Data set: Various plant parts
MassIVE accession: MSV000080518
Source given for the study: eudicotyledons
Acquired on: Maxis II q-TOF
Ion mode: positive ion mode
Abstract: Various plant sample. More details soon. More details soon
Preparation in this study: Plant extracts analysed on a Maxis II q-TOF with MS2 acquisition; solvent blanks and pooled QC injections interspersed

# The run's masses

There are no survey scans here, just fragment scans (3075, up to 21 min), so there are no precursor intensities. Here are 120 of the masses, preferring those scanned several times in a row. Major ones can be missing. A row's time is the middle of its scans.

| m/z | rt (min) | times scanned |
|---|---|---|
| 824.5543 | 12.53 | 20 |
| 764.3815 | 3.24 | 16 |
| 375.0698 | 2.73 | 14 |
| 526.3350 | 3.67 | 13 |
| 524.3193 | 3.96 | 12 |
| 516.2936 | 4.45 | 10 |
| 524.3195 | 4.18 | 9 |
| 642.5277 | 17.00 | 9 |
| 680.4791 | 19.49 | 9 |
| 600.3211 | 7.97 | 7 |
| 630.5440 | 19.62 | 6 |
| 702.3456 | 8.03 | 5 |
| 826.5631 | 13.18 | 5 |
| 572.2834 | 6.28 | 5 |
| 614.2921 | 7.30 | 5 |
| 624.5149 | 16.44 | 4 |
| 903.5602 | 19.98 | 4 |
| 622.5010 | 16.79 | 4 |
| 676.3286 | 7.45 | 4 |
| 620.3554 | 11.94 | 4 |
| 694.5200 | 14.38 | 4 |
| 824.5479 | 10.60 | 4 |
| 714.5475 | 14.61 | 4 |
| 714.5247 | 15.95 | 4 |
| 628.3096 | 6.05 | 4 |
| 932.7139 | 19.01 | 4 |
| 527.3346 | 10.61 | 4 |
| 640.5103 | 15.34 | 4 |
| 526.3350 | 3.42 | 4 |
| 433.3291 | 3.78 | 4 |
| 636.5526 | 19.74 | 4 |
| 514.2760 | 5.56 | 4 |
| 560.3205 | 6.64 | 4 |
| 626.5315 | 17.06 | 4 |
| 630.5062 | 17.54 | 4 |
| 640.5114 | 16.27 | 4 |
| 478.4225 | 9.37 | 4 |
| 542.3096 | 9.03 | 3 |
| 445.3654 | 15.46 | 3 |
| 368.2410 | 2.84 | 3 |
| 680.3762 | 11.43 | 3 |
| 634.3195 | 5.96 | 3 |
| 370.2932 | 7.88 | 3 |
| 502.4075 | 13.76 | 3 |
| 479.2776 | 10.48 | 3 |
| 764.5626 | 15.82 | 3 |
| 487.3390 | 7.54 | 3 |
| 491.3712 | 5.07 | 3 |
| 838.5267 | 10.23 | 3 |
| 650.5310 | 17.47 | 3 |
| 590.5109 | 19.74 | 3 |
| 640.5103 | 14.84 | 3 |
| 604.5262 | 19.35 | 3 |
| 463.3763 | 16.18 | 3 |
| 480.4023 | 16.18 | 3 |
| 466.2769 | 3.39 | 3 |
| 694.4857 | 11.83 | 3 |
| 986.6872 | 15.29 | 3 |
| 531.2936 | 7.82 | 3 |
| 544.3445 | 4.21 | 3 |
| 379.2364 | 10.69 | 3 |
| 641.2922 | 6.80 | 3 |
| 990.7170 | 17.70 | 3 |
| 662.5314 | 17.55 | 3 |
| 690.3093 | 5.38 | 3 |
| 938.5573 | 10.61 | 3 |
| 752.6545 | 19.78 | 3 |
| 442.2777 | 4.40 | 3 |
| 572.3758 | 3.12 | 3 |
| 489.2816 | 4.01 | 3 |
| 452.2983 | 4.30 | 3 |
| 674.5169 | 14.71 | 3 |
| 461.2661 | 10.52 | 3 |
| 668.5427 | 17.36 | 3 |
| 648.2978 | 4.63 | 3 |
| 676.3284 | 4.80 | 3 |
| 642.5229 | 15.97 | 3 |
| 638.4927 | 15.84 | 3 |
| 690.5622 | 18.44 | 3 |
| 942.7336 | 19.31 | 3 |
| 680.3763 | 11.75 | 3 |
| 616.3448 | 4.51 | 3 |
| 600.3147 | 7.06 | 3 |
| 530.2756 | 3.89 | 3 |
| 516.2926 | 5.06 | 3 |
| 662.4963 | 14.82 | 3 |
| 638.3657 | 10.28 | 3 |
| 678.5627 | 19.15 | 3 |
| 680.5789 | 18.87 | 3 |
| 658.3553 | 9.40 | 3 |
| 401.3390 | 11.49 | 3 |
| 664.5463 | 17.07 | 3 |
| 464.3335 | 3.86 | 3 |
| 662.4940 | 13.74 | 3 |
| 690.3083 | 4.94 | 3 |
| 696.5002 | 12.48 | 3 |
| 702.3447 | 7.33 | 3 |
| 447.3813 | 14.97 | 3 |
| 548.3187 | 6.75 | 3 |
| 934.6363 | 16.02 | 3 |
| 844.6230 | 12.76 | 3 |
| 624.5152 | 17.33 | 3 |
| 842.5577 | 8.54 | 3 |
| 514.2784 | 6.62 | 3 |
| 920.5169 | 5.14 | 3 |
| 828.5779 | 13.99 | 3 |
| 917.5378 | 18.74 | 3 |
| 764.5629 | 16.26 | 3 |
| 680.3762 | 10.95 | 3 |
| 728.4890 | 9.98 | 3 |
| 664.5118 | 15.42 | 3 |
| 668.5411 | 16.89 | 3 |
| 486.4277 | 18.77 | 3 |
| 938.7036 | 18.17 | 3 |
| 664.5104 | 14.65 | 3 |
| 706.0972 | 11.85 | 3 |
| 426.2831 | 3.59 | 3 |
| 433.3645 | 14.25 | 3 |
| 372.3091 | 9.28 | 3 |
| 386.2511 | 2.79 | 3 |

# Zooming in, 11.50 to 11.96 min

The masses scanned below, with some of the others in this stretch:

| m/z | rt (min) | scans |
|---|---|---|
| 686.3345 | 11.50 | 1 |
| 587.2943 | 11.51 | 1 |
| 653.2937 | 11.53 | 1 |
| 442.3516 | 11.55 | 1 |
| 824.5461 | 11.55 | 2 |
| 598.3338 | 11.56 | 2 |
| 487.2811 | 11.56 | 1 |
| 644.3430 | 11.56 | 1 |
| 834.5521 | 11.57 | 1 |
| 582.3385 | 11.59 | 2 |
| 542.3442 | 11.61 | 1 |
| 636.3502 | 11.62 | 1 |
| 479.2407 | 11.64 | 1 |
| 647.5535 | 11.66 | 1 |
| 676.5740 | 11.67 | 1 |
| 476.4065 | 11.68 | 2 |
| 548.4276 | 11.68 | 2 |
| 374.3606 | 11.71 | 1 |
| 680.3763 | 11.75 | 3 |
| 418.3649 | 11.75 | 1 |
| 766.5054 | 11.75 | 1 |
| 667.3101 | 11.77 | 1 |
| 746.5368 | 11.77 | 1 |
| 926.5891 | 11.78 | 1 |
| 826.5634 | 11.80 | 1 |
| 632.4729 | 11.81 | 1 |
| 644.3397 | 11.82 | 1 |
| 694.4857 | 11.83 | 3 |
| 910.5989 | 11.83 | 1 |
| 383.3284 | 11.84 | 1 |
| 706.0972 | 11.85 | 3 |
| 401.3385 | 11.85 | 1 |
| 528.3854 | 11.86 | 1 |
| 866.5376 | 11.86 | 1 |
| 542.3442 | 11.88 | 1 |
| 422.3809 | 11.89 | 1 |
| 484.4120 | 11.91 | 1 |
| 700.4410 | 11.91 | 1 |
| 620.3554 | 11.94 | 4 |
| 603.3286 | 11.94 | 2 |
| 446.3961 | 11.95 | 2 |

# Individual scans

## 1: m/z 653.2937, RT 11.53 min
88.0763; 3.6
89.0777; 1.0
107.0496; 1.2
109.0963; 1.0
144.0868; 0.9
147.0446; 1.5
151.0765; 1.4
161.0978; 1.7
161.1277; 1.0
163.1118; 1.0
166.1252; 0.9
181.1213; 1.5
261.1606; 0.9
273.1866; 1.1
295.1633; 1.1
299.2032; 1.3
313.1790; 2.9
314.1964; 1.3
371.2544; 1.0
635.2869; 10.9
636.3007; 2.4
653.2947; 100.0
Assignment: Neutral losses: H2O to 635.2869. Small ions: 163.1118 C11H15O+, 107.0496 C7H7O+, 88.0763 C4H10NO+. No formula scored well. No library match.

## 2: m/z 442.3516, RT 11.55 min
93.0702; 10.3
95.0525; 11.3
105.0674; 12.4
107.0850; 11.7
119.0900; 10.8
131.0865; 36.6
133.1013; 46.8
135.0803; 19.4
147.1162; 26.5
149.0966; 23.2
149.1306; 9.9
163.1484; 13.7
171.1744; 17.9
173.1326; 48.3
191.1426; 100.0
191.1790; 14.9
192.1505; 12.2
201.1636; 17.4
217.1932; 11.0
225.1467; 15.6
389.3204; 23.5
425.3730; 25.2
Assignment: Small ions: 173.1326 C13H17+, 171.1744 C11H23O+, 163.1484 C12H19+, 149.0966 C10H13O+, 135.0803 C9H11O+, 107.0850 C8H11+, 93.0702 C7H9+. Candidate ion formulas, none certain: C25H48NO5+, score 0.40. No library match.

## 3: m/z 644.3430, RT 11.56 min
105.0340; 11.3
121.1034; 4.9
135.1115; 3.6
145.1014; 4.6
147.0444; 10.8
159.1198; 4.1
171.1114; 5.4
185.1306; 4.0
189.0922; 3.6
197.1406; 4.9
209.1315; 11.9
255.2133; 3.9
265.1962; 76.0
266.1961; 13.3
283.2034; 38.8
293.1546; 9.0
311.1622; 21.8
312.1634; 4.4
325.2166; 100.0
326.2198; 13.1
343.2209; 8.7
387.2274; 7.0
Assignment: Likely formula C35H46O10 ([M+NH4]+, ion C35H50NO10+). (p = 0.88).
Assigned peaks: 105.0340 C7H5O+ | 147.0444 C9H7O2+ | 209.1315 C16H17+ | 266.1961 C12H28NO5+ | 283.2034 C20H27O+ | 311.1622 C20H23O3+ | 325.2166 C22H29O2+

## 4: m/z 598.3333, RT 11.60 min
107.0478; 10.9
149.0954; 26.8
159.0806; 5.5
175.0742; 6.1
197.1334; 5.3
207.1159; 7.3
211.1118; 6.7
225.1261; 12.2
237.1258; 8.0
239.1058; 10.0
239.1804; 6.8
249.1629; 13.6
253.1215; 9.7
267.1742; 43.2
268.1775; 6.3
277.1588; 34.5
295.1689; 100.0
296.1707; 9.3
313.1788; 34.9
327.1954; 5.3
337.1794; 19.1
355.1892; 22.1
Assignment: Likely formula C34H44O8 ([M+NH4]+, ion C34H48NO8+). (p = 0.99). Class: Prenol lipids.
Assigned peaks: 149.0954 C10H13O+ | 159.0806 C11H11O+ | 175.0742 C11H11O2+ | 207.1159 C16H15+ | 211.1118 C15H15O+ | 225.1261 C16H17O+ | 237.1258 C17H17O+ | 239.1058 C16H15O2+ | 249.1629 C19H21+ | 253.1215 C17H17O2+ | 267.1742 C19H23O+ | 277.1588 C20H21O+ | 295.1689 C20H23O2+ | 313.1788 C20H25O3+ | 327.1954 C21H27O3+ | 337.1794 C22H25O3+ | 355.1892 C22H27O4+

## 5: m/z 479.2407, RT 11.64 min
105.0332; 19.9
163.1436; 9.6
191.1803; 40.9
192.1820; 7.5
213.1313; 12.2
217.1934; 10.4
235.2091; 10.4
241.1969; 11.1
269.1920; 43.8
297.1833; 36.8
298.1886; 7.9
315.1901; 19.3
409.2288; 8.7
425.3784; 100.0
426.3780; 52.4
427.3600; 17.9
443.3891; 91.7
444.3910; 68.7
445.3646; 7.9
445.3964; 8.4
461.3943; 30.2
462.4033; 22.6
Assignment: Small ions: 163.1436 C7H19N2O2+. No formula scored well. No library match.

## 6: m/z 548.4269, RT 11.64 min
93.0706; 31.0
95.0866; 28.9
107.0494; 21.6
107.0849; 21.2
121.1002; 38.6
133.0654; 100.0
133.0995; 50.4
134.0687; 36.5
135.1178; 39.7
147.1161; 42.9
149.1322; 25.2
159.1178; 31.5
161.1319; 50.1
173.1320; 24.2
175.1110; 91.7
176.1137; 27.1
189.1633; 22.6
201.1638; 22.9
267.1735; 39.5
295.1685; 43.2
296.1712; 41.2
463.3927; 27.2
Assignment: The ion is C33H58NO5+.

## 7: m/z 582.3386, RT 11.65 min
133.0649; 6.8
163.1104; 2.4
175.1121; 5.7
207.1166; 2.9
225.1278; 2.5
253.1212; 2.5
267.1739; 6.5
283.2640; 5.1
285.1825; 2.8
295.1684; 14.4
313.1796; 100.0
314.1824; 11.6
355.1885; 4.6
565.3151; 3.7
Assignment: Likely formula C34H44O7 ([M+NH4]+, ion C34H48NO7+). (p = 0.89). Class: Prenol lipids.
Assigned peaks: 133.0649 C9H9O+ | 175.1121 C12H15O+ | 267.1739 C19H23O+ | 283.2640 C18H35O2+ | 295.1684 C20H23O2+ | 313.1796 C20H25O3+ | 355.1885 C22H27O4+

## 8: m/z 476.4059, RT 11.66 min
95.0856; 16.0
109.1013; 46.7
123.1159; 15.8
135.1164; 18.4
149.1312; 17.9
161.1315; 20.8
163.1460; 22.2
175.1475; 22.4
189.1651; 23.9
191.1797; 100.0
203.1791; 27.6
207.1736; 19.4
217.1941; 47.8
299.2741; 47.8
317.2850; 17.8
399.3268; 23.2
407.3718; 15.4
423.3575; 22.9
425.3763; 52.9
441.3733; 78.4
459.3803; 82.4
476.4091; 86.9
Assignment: The ion is C30H54NO3+. (p = 1.00).
Assigned peaks: 95.0856 C7H11+ | 109.1013 C8H13+ | 123.1159 C9H15+ | 149.1312 C11H17+ | 175.1475 C13H19+ | 191.1797 C14H23+ | 203.1791 C15H23+ | 207.1736 C14H23O+ | 217.1941 C16H25+ | 299.2741 C22H35+ | 317.2850 C22H37O+ | 399.3268 C27H43O2+ | 441.3733 C30H49O2+ (H2O + NH3 lost) | 459.3803 C30H51O3+ (NH3 lost) | 476.4091 precursor

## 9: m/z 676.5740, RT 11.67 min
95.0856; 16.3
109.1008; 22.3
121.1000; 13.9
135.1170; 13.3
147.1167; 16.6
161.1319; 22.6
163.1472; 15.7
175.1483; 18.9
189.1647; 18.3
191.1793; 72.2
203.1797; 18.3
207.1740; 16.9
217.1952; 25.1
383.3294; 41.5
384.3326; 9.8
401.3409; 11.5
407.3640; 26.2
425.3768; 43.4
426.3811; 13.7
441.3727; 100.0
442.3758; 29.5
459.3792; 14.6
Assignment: Small ions: 163.1472 C12H19+, 109.1008 C8H13+, 95.0856 C7H11+. No formula scored well. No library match.

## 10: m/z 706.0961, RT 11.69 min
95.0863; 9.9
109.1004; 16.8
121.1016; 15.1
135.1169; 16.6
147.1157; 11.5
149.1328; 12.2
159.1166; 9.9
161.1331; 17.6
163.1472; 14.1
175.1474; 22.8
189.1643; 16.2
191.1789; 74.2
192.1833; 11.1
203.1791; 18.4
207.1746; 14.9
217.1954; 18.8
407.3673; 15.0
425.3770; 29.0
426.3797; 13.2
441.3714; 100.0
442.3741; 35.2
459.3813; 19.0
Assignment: Small ions: 163.1472 C12H19+, 149.1328 C11H17+, 109.1004 C8H13+. No formula scored well. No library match.

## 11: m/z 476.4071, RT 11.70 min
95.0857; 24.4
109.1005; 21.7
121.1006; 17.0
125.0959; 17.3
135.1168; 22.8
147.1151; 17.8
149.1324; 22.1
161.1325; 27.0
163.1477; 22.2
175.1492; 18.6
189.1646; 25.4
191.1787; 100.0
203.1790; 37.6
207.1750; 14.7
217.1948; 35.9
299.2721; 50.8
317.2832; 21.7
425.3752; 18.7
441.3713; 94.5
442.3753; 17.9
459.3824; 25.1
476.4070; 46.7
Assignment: The ion is C30H54NO3+. (p = 0.98).
Assigned peaks: 95.0857 C7H11+ | 109.1005 C8H13+ | 125.0959 C8H13O+ | 149.1324 C11H17+ | 163.1477 C12H19+ | 191.1787 C14H23+ | 203.1790 C15H23+ | 207.1750 C14H23O+ | 217.1948 C16H25+ | 299.2721 C22H35+ | 317.2832 C22H37O+ | 441.3713 C30H49O2+ (H2O + NH3 lost) | 459.3824 C30H51O3+ (NH3 lost) | 476.4070 precursor

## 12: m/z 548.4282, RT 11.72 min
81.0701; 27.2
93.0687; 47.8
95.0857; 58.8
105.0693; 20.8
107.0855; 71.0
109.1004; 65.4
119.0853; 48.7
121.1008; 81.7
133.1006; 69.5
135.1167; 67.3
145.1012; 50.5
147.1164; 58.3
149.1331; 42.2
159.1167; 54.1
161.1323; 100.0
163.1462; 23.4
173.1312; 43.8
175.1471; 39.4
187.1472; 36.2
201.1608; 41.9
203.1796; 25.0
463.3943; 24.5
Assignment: The ion is C33H58NO5+. (p = 1.00). Class: Prenol lipids.
Assigned peaks: 81.0701 C6H9+ | 93.0687 C7H9+ | 95.0857 C7H11+ | 105.0693 C8H9+ | 107.0855 C8H11+ | 109.1004 C8H13+ | 119.0853 C9H11+ | 173.1312 C13H17+ | 175.1471 C13H19+ | 187.1472 C14H19+ | 203.1796 C15H23+

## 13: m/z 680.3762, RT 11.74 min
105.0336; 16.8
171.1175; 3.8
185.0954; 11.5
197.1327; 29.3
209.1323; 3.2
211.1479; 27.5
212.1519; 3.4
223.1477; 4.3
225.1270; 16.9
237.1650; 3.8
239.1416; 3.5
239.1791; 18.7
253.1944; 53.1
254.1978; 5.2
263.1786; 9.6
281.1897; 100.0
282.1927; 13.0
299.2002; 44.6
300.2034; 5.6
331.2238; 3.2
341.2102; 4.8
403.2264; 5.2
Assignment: Best ion formula, uncertain: C40H50N5O5+. (p = 0.53).
Assigned peaks: 105.0336 C7H5O+ | 185.0954 C13H13O+ | 197.1327 C15H17+ | 211.1479 C16H19+ | 223.1477 C17H19+ | 225.1270 C16H17O+ | 239.1791 C18H23+ | 253.1944 C19H25+ | 263.1786 C20H23+ | 281.1897 C20H25O+ | 299.2002 C20H27O2+ | 341.2102 C22H29O3+ | 403.2264 C27H31O3+

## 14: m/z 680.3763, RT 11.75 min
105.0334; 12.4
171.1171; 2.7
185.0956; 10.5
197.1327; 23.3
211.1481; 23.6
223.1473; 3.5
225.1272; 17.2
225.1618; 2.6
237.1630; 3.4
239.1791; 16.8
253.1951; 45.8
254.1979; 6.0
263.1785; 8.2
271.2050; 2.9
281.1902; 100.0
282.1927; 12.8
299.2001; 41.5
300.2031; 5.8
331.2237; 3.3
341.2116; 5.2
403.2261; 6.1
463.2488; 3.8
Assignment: Best ion formula, uncertain: C40H50N5O5+. (p = 0.53).
Assigned peaks: 105.0334 C7H5O+ | 185.0956 C13H13O+ | 197.1327 C15H17+ | 211.1481 C16H19+ | 225.1272 C16H17O+ | 239.1791 C18H23+ | 253.1951 C19H25+ | 263.1785 C20H23+ | 281.1902 C20H25O+ | 299.2001 C20H27O2+ | 341.2116 C22H29O3+ | 403.2261 C27H31O3+

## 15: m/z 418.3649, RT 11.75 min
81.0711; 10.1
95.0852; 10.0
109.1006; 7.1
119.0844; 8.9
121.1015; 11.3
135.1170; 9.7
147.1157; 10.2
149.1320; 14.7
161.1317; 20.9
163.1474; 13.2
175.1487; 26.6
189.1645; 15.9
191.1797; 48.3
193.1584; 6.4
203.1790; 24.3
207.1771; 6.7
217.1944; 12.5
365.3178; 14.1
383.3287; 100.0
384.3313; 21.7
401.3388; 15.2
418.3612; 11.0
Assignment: The ion is C27H48NO2+. (p = 1.00).
Assigned peaks: 95.0852 C7H11+ | 109.1006 C8H13+ | 119.0844 C9H11+ | 149.1320 C11H17+ | 163.1474 C12H19+ | 175.1487 C13H19+ | 191.1797 C14H23+ | 193.1584 C13H21O+ | 203.1790 C15H23+ | 217.1944 C16H25+ | 365.3178 C27H41+ (2 H2O + NH3 lost) | 383.3287 C27H43O+ (H2O + NH3 lost) | 401.3388 C27H45O2+ (NH3 lost)

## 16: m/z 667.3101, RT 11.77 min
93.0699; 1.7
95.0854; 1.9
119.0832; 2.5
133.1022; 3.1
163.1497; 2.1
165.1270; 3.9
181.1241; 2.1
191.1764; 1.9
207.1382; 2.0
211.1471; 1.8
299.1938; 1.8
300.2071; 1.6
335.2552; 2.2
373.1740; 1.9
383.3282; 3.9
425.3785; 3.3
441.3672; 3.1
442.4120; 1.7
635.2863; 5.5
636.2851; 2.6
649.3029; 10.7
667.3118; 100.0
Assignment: Neutral losses: H2O to 649.3029, CH4O to 635.2863. Small ions: 95.0854 C7H11+, 93.0699 C7H9+. No formula scored well. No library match.

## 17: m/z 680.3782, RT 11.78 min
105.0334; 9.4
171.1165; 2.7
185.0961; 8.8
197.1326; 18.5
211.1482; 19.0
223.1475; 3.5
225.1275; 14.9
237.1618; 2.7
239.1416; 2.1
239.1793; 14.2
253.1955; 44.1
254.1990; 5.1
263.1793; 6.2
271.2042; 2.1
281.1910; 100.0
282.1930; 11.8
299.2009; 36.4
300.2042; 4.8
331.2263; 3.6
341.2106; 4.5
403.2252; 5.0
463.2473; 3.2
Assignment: Best ion formula, uncertain: C40H50N5O5+. (p = 0.53).
Assigned peaks: 105.0334 C7H5O+ | 185.0961 C13H13O+ | 197.1326 C15H17+ | 211.1482 C16H19+ | 225.1275 C16H17O+ | 239.1793 C18H23+ | 253.1955 C19H25+ | 263.1793 C20H23+ | 299.2009 C20H27O2+ | 341.2106 C22H29O3+ | 403.2252 C27H31O3+

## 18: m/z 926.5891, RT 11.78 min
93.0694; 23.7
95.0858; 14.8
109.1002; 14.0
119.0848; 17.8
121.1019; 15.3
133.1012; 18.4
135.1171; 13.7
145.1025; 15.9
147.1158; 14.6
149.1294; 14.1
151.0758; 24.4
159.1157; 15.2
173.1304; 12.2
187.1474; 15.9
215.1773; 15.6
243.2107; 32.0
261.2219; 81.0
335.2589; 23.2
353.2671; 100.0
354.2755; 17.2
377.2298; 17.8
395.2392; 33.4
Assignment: Small ions: 151.0758 C9H11O2+, 119.0848 C9H11+, 109.1002 C8H13+, 95.0858 C7H11+, 93.0694 C7H9+. No formula scored well. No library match.

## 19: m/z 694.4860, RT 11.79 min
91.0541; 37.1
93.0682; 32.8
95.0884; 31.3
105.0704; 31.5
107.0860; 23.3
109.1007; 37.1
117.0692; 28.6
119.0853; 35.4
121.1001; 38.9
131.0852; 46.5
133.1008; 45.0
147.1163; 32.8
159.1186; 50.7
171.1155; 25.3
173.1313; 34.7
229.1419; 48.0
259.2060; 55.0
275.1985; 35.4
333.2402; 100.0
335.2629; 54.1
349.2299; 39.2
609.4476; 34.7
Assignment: Small ions: 173.1313 C13H17+, 131.0852 C10H11+, 119.0853 C9H11+, 117.0692 C9H9+, 109.1007 C8H13+, 107.0860 C8H11+, 105.0704 C8H9+, 91.0541 C7H7+. No formula scored well. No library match.

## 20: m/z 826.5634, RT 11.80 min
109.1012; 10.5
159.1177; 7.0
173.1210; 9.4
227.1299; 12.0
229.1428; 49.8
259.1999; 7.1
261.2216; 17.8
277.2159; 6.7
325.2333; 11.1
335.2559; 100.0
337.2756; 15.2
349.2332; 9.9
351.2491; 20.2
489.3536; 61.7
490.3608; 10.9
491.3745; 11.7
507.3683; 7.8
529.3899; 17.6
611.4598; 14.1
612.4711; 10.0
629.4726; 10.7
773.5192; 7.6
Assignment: Small ions: 109.1012 C8H13+. No formula scored well. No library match.

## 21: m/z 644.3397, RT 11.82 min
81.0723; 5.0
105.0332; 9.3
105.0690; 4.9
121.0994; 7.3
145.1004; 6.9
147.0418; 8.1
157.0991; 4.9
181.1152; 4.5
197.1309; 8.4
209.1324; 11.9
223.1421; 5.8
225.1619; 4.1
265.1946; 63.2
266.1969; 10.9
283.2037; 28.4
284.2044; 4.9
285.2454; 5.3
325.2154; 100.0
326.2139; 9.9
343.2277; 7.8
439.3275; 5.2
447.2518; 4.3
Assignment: Likely formula C35H46O10 ([M+NH4]+, ion C35H50NO10+). (p = 0.89).
Assigned peaks: 105.0332 C7H5O+ | 105.0690 C8H9+ | 197.1309 C15H17+ | 209.1324 C16H17+ | 225.1619 C17H21+ | 265.1946 C20H25+ | 283.2037 C20H27O+ | 325.2154 C22H29O2+ | 447.2518 C29H35O4+

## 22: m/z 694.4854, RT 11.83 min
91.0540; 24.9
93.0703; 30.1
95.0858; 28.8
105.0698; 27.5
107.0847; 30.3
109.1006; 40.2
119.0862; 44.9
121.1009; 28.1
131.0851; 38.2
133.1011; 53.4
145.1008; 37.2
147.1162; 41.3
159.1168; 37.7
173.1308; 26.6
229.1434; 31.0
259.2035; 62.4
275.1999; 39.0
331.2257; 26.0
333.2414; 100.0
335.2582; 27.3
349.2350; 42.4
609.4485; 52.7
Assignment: Candidate ion formulas, none certain: C39H68NO9+, score 0.61. If right, neutral C39H67NO9, [M+H]+. Under C39H68NO9+: peaks explained: 349.2350 C21H33O4+, 335.2582 C21H35O3+, 333.2414 C21H33O3+, 331.2257 C21H31O3+, 275.1999 C18H27O2+, 259.2035 C18H27O+, 229.1434 C12H21O4+, 131.0851 C10H11+, 109.1006 C8H13+, 107.0847 C8H11+, 105.0698 C8H9+, 95.0858 C7H11+, 93.0703 C7H9+, 91.0540 C7H7+. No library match.

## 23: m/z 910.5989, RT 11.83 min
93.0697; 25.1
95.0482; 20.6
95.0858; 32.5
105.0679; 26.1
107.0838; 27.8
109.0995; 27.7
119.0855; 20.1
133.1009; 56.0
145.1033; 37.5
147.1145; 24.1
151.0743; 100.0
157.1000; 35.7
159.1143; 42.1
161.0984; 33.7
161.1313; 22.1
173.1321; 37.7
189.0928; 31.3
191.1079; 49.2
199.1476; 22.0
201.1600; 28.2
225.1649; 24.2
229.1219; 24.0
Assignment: Small ions: 173.1321 C13H17+, 157.1000 C12H13+, 119.0855 C9H11+, 95.0858 C7H11+, 93.0697 C7H9+. No formula scored well. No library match.

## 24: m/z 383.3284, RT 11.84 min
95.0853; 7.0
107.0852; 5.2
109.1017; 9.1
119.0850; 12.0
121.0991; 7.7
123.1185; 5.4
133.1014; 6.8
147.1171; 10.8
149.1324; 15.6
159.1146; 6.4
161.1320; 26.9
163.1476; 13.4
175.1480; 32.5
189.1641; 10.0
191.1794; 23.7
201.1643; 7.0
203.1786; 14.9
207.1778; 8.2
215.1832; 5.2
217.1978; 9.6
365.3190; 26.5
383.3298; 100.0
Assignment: The ion is C27H43O+. (p = 0.99).
Assigned peaks: 95.0853 C7H11+ | 107.0852 C8H11+ | 109.1017 C8H13+ | 119.0850 C9H11+ | 149.1324 C11H17+ | 163.1476 C12H19+ | 175.1480 C13H19+ | 189.1641 C14H21+ | 191.1794 C14H23+ | 201.1643 C15H21+ | 203.1786 C15H23+ | 365.3190 C27H41+ (H2O lost) | 383.3298 precursor

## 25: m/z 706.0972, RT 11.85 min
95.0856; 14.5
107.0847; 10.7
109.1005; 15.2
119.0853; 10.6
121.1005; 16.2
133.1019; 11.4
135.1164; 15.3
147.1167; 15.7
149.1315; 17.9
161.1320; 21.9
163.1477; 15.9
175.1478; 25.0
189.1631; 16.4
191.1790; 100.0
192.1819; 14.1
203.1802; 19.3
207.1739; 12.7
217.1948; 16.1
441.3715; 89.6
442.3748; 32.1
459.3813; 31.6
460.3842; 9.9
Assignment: Small ions: 163.1477 C12H19+, 149.1315 C11H17+, 119.0853 C9H11+, 109.1005 C8H13+, 107.0847 C8H11+, 95.0856 C7H11+. No formula scored well. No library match.

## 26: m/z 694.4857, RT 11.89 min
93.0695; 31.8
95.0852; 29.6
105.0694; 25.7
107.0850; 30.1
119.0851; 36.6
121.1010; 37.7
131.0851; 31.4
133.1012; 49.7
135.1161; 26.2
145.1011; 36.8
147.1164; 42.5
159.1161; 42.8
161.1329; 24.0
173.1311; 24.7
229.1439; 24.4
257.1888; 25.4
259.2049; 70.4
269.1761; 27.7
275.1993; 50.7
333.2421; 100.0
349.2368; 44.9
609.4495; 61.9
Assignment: Small ions: 131.0851 C10H11+, 119.0851 C9H11+, 107.0850 C8H11+, 105.0694 C8H9+, 95.0852 C7H11+, 93.0695 C7H9+. Candidate ion formulas, none certain: C39H68NO9+, score 0.30. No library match.

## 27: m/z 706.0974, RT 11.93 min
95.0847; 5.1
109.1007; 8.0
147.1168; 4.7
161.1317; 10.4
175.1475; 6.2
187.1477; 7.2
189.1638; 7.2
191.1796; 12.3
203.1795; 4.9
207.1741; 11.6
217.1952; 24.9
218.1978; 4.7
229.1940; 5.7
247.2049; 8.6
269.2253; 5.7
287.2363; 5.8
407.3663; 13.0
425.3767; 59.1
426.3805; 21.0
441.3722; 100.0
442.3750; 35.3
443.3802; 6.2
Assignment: Small ions: 109.1007 C8H13+, 95.0847 C7H11+. No formula scored well. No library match.

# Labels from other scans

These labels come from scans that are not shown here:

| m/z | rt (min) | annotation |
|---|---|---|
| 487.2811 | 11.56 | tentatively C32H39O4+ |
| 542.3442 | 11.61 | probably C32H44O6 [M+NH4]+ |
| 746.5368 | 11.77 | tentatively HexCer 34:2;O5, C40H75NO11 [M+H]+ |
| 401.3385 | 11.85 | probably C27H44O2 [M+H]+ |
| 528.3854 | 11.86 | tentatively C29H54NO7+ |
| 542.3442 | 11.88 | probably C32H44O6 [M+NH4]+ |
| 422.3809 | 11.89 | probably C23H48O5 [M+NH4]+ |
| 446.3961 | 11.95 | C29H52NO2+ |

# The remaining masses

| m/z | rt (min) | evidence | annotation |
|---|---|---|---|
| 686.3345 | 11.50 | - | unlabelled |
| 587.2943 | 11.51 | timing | probably [M+Na]+ of the molecule that gives 582.3385 (C34H44O7) |
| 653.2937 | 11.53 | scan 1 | unlabelled |
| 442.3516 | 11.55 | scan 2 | unlabelled |
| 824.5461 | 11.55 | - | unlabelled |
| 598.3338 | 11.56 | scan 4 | probably C34H44O8 [M+NH4]+ |
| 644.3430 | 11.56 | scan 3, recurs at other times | probably C35H46O10 [M+NH4]+ (perhaps background, or a peak's tail) |
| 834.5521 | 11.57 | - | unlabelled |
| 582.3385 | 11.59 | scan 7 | probably C34H44O7 [M+NH4]+ |
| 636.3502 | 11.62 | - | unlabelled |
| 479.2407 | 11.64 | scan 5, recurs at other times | unlabelled (perhaps background, or a peak's tail) |
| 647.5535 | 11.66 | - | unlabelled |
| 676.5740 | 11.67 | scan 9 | unlabelled |
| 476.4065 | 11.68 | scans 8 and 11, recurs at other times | C30H54NO3+ (perhaps background, or a peak's tail) |
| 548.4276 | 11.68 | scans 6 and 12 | probably C33H58NO5+ |
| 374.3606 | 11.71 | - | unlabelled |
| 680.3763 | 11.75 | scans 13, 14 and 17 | tentatively C40H50N5O5+ |
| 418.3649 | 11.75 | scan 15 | C27H48NO2+ |
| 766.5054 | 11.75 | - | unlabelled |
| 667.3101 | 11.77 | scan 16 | unlabelled |
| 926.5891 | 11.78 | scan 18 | unlabelled |
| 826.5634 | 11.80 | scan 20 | unlabelled |
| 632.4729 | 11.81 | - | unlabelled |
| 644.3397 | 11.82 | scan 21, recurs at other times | probably C35H46O10 [M+NH4]+ (perhaps background, or a peak's tail) |
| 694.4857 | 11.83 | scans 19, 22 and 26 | unlabelled |
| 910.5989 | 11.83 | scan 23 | unlabelled |
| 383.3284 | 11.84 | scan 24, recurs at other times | C27H43O+ (perhaps background, or a peak's tail) |
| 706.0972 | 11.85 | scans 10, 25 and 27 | unlabelled |
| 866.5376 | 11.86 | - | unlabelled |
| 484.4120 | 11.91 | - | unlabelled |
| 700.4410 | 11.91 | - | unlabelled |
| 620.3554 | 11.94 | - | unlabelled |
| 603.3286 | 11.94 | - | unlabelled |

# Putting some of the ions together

- At 11.59 min, 2 masses probably come from one molecule, C34H44O7: 582.3385 [M+NH4]+ and 587.2943 [M+Na]+.